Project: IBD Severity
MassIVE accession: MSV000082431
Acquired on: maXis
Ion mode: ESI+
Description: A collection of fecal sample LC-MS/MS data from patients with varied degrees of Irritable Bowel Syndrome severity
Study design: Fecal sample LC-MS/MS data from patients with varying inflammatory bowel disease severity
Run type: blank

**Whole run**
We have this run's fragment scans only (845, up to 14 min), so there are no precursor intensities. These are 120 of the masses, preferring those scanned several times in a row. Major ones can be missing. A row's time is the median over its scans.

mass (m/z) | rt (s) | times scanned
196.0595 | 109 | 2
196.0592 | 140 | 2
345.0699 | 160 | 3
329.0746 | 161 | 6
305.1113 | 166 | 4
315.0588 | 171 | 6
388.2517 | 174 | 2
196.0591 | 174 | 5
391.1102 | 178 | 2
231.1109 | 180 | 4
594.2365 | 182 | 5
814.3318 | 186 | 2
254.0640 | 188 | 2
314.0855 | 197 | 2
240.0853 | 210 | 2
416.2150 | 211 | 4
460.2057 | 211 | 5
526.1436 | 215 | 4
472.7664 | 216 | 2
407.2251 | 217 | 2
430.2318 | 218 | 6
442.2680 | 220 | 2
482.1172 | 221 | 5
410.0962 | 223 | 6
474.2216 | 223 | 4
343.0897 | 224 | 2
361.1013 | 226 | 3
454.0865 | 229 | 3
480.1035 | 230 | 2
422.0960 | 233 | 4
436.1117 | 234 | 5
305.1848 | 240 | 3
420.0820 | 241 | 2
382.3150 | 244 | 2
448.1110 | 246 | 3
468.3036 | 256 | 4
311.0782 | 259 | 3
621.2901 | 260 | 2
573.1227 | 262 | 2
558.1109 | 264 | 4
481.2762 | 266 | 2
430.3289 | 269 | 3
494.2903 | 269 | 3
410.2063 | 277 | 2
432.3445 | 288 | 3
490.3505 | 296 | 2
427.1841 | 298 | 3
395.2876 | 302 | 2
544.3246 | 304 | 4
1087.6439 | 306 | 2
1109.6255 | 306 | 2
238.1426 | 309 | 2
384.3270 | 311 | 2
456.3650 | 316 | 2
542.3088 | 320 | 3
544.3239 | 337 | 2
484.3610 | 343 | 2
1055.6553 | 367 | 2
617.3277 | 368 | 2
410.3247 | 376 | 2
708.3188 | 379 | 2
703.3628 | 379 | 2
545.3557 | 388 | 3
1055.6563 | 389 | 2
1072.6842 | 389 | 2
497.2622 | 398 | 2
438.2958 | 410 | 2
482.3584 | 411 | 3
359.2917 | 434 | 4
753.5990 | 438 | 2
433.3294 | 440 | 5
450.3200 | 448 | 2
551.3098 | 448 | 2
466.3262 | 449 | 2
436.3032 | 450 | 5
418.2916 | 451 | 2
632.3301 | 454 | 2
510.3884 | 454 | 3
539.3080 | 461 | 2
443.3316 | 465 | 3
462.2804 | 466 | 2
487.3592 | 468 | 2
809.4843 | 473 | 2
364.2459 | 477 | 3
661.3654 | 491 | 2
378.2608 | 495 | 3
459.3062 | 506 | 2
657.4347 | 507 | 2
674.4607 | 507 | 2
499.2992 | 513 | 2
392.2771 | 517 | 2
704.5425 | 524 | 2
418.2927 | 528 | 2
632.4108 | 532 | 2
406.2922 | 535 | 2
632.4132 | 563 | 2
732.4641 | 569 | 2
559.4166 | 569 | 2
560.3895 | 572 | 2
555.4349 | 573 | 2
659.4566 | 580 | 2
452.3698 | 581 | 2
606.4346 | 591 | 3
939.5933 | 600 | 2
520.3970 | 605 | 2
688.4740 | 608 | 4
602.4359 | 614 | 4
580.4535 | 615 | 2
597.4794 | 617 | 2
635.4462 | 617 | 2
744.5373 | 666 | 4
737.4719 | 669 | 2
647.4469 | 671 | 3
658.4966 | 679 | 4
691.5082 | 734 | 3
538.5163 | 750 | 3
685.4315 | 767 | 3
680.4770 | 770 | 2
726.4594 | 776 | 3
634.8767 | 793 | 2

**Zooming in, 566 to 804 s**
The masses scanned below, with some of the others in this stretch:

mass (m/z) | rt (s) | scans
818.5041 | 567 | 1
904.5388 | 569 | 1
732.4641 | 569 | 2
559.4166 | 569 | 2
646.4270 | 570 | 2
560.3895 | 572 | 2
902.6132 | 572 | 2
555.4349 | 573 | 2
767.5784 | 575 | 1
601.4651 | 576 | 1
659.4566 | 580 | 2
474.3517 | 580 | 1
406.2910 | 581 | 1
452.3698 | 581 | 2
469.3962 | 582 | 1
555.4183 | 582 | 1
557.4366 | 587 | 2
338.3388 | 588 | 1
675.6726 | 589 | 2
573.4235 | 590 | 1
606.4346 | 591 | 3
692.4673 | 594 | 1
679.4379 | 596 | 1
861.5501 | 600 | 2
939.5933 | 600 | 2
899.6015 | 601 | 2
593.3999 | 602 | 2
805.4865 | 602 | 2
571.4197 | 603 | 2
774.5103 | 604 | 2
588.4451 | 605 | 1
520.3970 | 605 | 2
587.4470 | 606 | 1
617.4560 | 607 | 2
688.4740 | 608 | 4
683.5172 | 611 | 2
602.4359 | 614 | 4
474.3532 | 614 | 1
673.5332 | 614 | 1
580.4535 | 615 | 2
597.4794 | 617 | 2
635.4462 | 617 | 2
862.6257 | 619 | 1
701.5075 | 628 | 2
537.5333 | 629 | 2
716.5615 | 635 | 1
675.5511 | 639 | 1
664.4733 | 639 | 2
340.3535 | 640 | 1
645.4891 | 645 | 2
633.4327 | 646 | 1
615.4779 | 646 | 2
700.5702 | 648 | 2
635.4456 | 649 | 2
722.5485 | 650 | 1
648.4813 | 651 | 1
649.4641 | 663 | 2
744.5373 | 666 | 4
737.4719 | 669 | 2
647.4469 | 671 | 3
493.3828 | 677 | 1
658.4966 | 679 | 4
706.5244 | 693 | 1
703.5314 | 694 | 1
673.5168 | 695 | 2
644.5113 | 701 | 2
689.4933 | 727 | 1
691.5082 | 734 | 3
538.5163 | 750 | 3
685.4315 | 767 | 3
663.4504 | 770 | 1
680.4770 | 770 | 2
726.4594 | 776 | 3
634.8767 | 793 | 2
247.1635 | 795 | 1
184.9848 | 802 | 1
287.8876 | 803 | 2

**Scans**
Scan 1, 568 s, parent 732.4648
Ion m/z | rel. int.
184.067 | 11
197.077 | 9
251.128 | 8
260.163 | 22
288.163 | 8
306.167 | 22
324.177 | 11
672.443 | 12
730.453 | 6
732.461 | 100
Neutral losses: C2H4O2 to 672.443. No confident formula. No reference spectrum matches.

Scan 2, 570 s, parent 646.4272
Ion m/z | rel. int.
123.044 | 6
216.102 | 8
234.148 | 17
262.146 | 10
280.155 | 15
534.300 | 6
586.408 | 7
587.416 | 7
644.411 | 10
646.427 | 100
Neutral losses: C2H4O2 to 586.408. Small ions: 123.044 C7H7O2+. No confident formula. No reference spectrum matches.

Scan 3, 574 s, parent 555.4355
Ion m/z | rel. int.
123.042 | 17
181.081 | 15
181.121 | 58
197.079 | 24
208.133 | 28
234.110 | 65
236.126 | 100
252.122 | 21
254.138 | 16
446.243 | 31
Candidate ion formulas, none certain: C31H59N2O6+ 0.10. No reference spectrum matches.

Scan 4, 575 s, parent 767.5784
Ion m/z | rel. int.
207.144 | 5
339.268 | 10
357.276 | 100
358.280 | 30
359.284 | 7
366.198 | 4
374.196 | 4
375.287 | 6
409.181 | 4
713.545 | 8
C48H79O7+; most likely C48H78O7 as [M+H]+. No structure assigned. Likely class: Steroids and steroid derivatives.
Possible structures for C48H78O7 [M+H]+ (probability):
- CC(CCC(=O)OC1CCC2(C)C(C1)CC(O)C1C2CCC2(C)C(C(C)CCC(=O)O)CCC12)C1CCC2C3C(O)CC4CC(O)CCC4(C)C3CCC12C 0.14
- something else 0.86

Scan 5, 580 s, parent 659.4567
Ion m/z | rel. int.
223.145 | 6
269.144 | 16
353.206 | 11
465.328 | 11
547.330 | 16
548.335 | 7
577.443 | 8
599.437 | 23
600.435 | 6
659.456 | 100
Neutral losses: C2H4O2 to 599.437. Tentative composition C36H64N2NaO7+. The call may need more than this one scan.

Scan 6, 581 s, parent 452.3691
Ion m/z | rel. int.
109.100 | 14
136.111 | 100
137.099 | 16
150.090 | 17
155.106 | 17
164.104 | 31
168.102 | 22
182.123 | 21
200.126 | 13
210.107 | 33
No confident formula. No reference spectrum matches.

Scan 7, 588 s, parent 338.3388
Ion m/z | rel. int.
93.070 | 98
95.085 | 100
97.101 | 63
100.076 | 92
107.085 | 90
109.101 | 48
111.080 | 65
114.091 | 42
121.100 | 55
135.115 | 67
C22H43NO, [M+H]+: FA 22:1 amide or an isomer (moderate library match).

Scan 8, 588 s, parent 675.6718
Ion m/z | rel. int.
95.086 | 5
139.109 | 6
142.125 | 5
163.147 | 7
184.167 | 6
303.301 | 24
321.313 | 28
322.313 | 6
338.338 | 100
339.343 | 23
Comes out with scan 7, and together they fit one molecule, C22H43NO, as [M+H]+ there and [2M+H]+ here. The ion is then C44H87N2O2+.

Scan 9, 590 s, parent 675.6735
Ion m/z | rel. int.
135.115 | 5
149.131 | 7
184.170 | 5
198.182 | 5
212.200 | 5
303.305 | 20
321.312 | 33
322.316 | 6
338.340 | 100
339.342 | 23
Appears at about the same time as scan 7, and together they fit one molecule, C22H43NO, as [M+H]+ there and [2M+H]+ here. That would make the ion C44H87N2O2+.

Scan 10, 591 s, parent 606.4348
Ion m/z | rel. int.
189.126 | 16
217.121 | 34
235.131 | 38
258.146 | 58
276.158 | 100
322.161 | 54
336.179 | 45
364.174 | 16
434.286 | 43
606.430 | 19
Candidate ion formulas, none certain: C35H60NO7+ 0.54. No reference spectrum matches.

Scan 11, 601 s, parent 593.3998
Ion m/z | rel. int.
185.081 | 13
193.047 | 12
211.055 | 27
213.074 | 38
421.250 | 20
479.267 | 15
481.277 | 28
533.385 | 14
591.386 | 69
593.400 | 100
Tentative composition C32H58NaO8+. A better scan would help confirm this.

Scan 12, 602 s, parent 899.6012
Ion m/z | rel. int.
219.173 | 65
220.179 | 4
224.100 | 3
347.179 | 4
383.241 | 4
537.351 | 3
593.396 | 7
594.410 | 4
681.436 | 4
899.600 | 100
Tentative composition C56H83O9+.
Possible structures for C56H84O10 [M+H-H2O]+ (probability):
- CC(C)(C)c1cc(CCC(=O)OCC(CO)(COC(=O)CCc2cc(C(C)(C)C)c(O)c(C(C)(C)C)c2)COC(=O)CCc2cc(C(C)(C)C)c(O)c(C(C)(C)C)c2)cc(C(C)(C)C)c1O 0.32
- something else 0.68

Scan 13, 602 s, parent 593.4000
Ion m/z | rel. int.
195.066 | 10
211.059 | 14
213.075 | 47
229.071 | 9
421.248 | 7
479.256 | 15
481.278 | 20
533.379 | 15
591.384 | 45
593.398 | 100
Neutral losses: C2H4O2 to 533.379. Tentatively tris(2-ethylhexyl) 2-acetyloxypropane-1,2,3-tricarboxylate, CCCCC(CC)COC(=O)CC(CC(=O)OCC(CC)CCCC)(OC(C)=O)C(=O)OCC(CC)CCCC (C32H58O8, [M+Na]+). A better scan would help confirm this.
Possible structures for C32H58O8 [M+Na]+ (probability):
- tris(2-ethylhexyl) 2-acetyloxypropane-1,2,3-tricarboxylate, CCCCC(CC)COC(=O)CC(CC(=O)OCC(CC)CCCC)(OC(C)=O)C(=O)OCC(CC)CCCC 0.53
- CC(=O)OC(CC(=O)OCCCCCC(C)C)(CC(=O)OCCCCCC(C)C)C(=O)OCCCCCC(C)C 0.05
- something else 0.42

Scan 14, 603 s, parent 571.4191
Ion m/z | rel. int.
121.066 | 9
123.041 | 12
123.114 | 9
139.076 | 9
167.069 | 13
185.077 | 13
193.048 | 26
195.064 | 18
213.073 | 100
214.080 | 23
Elutes with scan 13, and the two masses fit one molecule, C32H58O8, as [M+Na]+ there and [M+H]+ here. That would make the ion C32H59O8+.

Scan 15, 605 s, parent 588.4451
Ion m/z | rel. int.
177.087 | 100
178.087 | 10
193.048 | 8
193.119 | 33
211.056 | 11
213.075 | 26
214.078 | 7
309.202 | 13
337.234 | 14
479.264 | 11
Elutes with scan 13, and the two masses fit one molecule, C32H58O8, as [M+Na]+ there and [M+NH4]+ here. The ion is then C32H62NO8+.

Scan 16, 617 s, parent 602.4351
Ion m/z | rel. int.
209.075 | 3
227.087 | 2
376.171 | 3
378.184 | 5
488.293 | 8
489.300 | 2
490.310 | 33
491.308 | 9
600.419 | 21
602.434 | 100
Candidate ion formulas, none certain: C31H60N3O8+ 0.13. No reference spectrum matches.

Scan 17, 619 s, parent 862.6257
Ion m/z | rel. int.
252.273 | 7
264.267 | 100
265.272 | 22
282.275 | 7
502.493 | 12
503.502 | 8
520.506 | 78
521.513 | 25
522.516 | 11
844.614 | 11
Lipid Hex2Cer 18:1;O2/16:0 (C46H87NO13, [M+H]+), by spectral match. Double-bond positions are not determined.

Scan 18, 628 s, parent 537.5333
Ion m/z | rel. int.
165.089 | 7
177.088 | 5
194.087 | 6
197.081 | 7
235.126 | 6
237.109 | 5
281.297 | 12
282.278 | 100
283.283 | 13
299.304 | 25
Tentative composition C34H69N2O2+. The call may need more than this one scan.
Possible structures for C34H68N2O2 [M+H]+ (probability):
- N-[2-(hexadecanoylamino)ethyl]hexadecanamide, CCCCCCCCCCCCCCCC(=O)NCCNC(=O)CCCCCCCCCCCCCCC 0.42
- something else 0.58

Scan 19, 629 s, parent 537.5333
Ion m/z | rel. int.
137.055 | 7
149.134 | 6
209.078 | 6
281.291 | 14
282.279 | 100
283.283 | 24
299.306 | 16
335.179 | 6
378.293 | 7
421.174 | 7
Tentative composition C34H69N2O2+.
Possible structures for C34H68N2O2 [M+H]+ (probability):
- N-[2-(hexadecanoylamino)ethyl]hexadecanamide, CCCCCCCCCCCCCCCC(=O)NCCNC(=O)CCCCCCCCCCCCCCC 0.25
- 2-hexyl-N-[2-(2-hexyldecanoylamino)ethyl]decanamide, CCCCCCCCC(CCCCCC)C(=O)NCCNC(=O)C(CCCCCC)CCCCCCCC 0.03
- something else 0.72

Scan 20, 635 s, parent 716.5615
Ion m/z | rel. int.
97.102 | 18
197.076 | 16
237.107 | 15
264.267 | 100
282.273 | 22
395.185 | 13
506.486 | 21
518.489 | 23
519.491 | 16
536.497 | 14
Neutral losses: C6H12O6 to 536.497. C40H78NO9+; most likely C40H77NO9 as [M+H]+. No structure assigned.

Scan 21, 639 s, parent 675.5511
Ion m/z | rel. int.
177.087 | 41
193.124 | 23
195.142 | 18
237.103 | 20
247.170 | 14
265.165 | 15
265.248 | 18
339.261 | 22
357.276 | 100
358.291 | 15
No confident formula. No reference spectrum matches.

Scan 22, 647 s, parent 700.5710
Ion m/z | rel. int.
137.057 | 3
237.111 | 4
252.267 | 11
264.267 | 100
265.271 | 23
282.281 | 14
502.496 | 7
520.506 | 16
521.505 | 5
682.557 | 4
Lipid: HexCer 18:1;O2/16:0 (C40H77NO8, [M+H]+). Double-bond positions are not determined.

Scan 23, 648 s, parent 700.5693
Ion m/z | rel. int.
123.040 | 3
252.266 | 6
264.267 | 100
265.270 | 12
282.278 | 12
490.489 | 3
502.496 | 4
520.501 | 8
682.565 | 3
hexosylceramide; HexCer 18:1;O2/16:0; C40H77NO8; [M+H]+. Double-bond positions are not determined.

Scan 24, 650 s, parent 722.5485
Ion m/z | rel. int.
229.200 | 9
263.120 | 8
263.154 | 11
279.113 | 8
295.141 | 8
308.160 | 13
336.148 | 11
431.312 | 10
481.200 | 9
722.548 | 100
Comes out with scan 22, and together they fit one molecule, C40H77NO8, as [M+H]+ there and [M+Na]+ here. That would make the ion C40H77NNaO8+.

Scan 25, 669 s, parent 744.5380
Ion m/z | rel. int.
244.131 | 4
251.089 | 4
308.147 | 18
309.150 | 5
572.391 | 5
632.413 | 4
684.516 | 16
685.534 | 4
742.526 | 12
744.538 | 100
Neutral losses: C2H4O2 to 684.516. Candidate ion formulas, none certain: C44H74NO8+ 0.26. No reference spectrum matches.

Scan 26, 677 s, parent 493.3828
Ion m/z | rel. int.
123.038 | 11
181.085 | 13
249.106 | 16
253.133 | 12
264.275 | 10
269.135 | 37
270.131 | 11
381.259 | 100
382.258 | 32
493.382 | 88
Candidate ion formulas, none certain: C25H53N2O7+ 0.17. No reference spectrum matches.

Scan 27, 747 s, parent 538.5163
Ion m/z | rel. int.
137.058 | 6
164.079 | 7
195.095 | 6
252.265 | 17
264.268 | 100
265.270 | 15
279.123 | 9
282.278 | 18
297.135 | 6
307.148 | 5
ceramide; Cer 18:1;O2/16:0; C34H67NO3; [M+H]+.

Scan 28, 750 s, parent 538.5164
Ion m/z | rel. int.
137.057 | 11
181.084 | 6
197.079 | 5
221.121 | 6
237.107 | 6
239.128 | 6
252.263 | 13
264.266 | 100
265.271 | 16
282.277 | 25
The fragments point to ceramide: Cer 18:1;O2/16:0, C34H67NO3, [M+H]+.

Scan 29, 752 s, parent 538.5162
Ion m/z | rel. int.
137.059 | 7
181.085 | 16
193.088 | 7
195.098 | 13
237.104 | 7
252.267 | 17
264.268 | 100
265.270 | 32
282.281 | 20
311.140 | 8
Fragments are those of a ceramide. Mass fits Cer 18:1;O2/16:0, C34H67NO3, as [M+H]+. Double-bond positions are not determined.

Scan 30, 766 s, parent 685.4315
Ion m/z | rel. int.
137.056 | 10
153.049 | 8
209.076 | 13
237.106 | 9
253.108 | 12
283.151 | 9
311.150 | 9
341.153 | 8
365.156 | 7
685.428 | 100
Tentative composition C42H63NaO4P+. Another ion of the same compound would help confirm this.

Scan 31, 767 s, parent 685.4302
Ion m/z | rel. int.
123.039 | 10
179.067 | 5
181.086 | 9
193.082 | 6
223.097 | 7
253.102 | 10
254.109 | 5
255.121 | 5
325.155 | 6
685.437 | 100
Tentative composition C42H63NaO4P+. Another ion of the same compound would help confirm this.

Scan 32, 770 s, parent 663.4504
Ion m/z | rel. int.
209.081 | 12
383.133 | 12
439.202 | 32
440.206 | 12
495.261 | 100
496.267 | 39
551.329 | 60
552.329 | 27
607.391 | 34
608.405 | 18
Composition C42H64O4P+; not identified further.

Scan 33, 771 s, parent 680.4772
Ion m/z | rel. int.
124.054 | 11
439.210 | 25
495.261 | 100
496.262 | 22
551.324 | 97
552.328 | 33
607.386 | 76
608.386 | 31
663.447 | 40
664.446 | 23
Neutral losses: NH3 to 663.447. Tentative composition C42H67NO4P+.

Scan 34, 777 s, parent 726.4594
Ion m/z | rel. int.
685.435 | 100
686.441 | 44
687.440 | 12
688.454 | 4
Candidate ion formulas, none certain: C35H68NO14+ 0.20. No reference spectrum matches.

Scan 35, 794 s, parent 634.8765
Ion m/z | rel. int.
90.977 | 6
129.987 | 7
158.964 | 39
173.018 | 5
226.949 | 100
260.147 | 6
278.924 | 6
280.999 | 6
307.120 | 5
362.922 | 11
Likely salt cluster ion.

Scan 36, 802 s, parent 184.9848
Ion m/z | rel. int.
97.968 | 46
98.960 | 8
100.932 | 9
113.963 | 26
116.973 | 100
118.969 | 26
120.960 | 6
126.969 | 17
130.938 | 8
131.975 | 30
Likely inorganic or metal-containing ion.

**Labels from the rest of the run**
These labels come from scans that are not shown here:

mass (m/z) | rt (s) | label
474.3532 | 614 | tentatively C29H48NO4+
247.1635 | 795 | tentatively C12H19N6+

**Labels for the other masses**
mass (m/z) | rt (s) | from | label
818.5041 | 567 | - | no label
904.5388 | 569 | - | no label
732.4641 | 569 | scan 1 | no label
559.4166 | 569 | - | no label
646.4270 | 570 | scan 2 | no label
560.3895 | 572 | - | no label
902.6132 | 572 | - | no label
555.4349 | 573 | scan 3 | no label
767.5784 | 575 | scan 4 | probably C48H78O7 [M+H]+
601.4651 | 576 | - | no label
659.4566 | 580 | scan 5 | tentatively C36H64N2NaO7+
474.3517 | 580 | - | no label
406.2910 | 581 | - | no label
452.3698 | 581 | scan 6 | no label
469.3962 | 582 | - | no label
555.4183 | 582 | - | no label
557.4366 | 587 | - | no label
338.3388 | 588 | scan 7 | tentatively FA 22:1 amide or an isomer, C22H43NO [M+H]+, usually a lab contaminant
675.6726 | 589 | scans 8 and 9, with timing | probably [2M+H]+ of the molecule that gives 338.3388 (tentatively FA 22:1 amide or an isomer), usually a lab contaminant
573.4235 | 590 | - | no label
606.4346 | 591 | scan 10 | no label
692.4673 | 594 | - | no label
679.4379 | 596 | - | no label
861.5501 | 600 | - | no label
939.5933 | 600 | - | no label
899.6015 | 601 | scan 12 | tentatively C56H83O9+
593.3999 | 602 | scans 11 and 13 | tentatively tris(2-ethylhexyl) 2-acetyloxypropane-1,2,3-tricarboxylate, C32H58O8 [M+Na]+, usually a lab contaminant
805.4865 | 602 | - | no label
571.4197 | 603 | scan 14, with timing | probably [M+H]+ of the molecule that gives 593.3999 (C32H58O8), usually a lab contaminant
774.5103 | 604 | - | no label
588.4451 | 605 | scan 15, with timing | probably [M+NH4]+ of the molecule that gives 593.3999 (C32H58O8), usually a lab contaminant
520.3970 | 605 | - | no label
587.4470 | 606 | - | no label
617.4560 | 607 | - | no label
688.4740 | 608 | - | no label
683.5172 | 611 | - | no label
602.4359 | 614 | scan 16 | no label
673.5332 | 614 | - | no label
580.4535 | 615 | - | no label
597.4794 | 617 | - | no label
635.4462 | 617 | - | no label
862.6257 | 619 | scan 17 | putatively Hex2Cer 18:1;O2/16:0, C46H87NO13 [M+H]+
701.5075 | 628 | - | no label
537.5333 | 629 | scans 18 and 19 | tentatively C34H69N2O2+
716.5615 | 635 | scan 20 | probably C40H77NO9 [M+H]+
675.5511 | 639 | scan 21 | no label
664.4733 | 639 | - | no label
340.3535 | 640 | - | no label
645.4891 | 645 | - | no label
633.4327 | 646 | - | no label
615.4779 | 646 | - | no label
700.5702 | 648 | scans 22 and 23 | HexCer 18:1;O2/16:0, C40H77NO8 [M+H]+
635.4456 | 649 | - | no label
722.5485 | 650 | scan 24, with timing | probably [M+Na]+ of the molecule that gives 700.5702 (HexCer 18:1;O2/16:0)
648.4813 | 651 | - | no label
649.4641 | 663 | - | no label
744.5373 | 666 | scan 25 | no label
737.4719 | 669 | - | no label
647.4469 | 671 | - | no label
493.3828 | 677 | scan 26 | no label
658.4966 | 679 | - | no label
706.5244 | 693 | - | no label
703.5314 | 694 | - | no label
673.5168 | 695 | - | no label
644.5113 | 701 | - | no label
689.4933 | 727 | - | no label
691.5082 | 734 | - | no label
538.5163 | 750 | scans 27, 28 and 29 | Cer 18:1;O2/16:0, C34H67NO3 [M+H]+
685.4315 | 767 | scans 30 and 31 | tentatively C42H63NaO4P+
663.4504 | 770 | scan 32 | C42H64O4P+
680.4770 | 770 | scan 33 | tentatively C42H67NO4P+
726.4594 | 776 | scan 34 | no label
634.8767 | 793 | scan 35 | probably a salt cluster ion
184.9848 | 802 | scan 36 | probably an inorganic or metal-containing ion
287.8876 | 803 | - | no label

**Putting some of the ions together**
- At 588 s, 2 masses probably come from one molecule, tentatively FA 22:1 amide or an isomer (C22H43NO), usually a lab contaminant: 338.3388 [M+H]+ and 675.6726 [2M+H]+.
- At 602 s, 3 masses probably come from one molecule, tentatively tris(2-ethylhexyl) 2-acetyloxypropane-1,2,3-tricarboxylate (C32H58O8), usually a lab contaminant: 593.3999 [M+Na]+, 571.4197 [M+H]+ and 588.4451 [M+NH4]+.
- At 648 s, 2 masses probably come from one molecule, HexCer 18:1;O2/16:0 (C40H77NO8): 700.5702 [M+H]+ and 722.5485 [M+Na]+.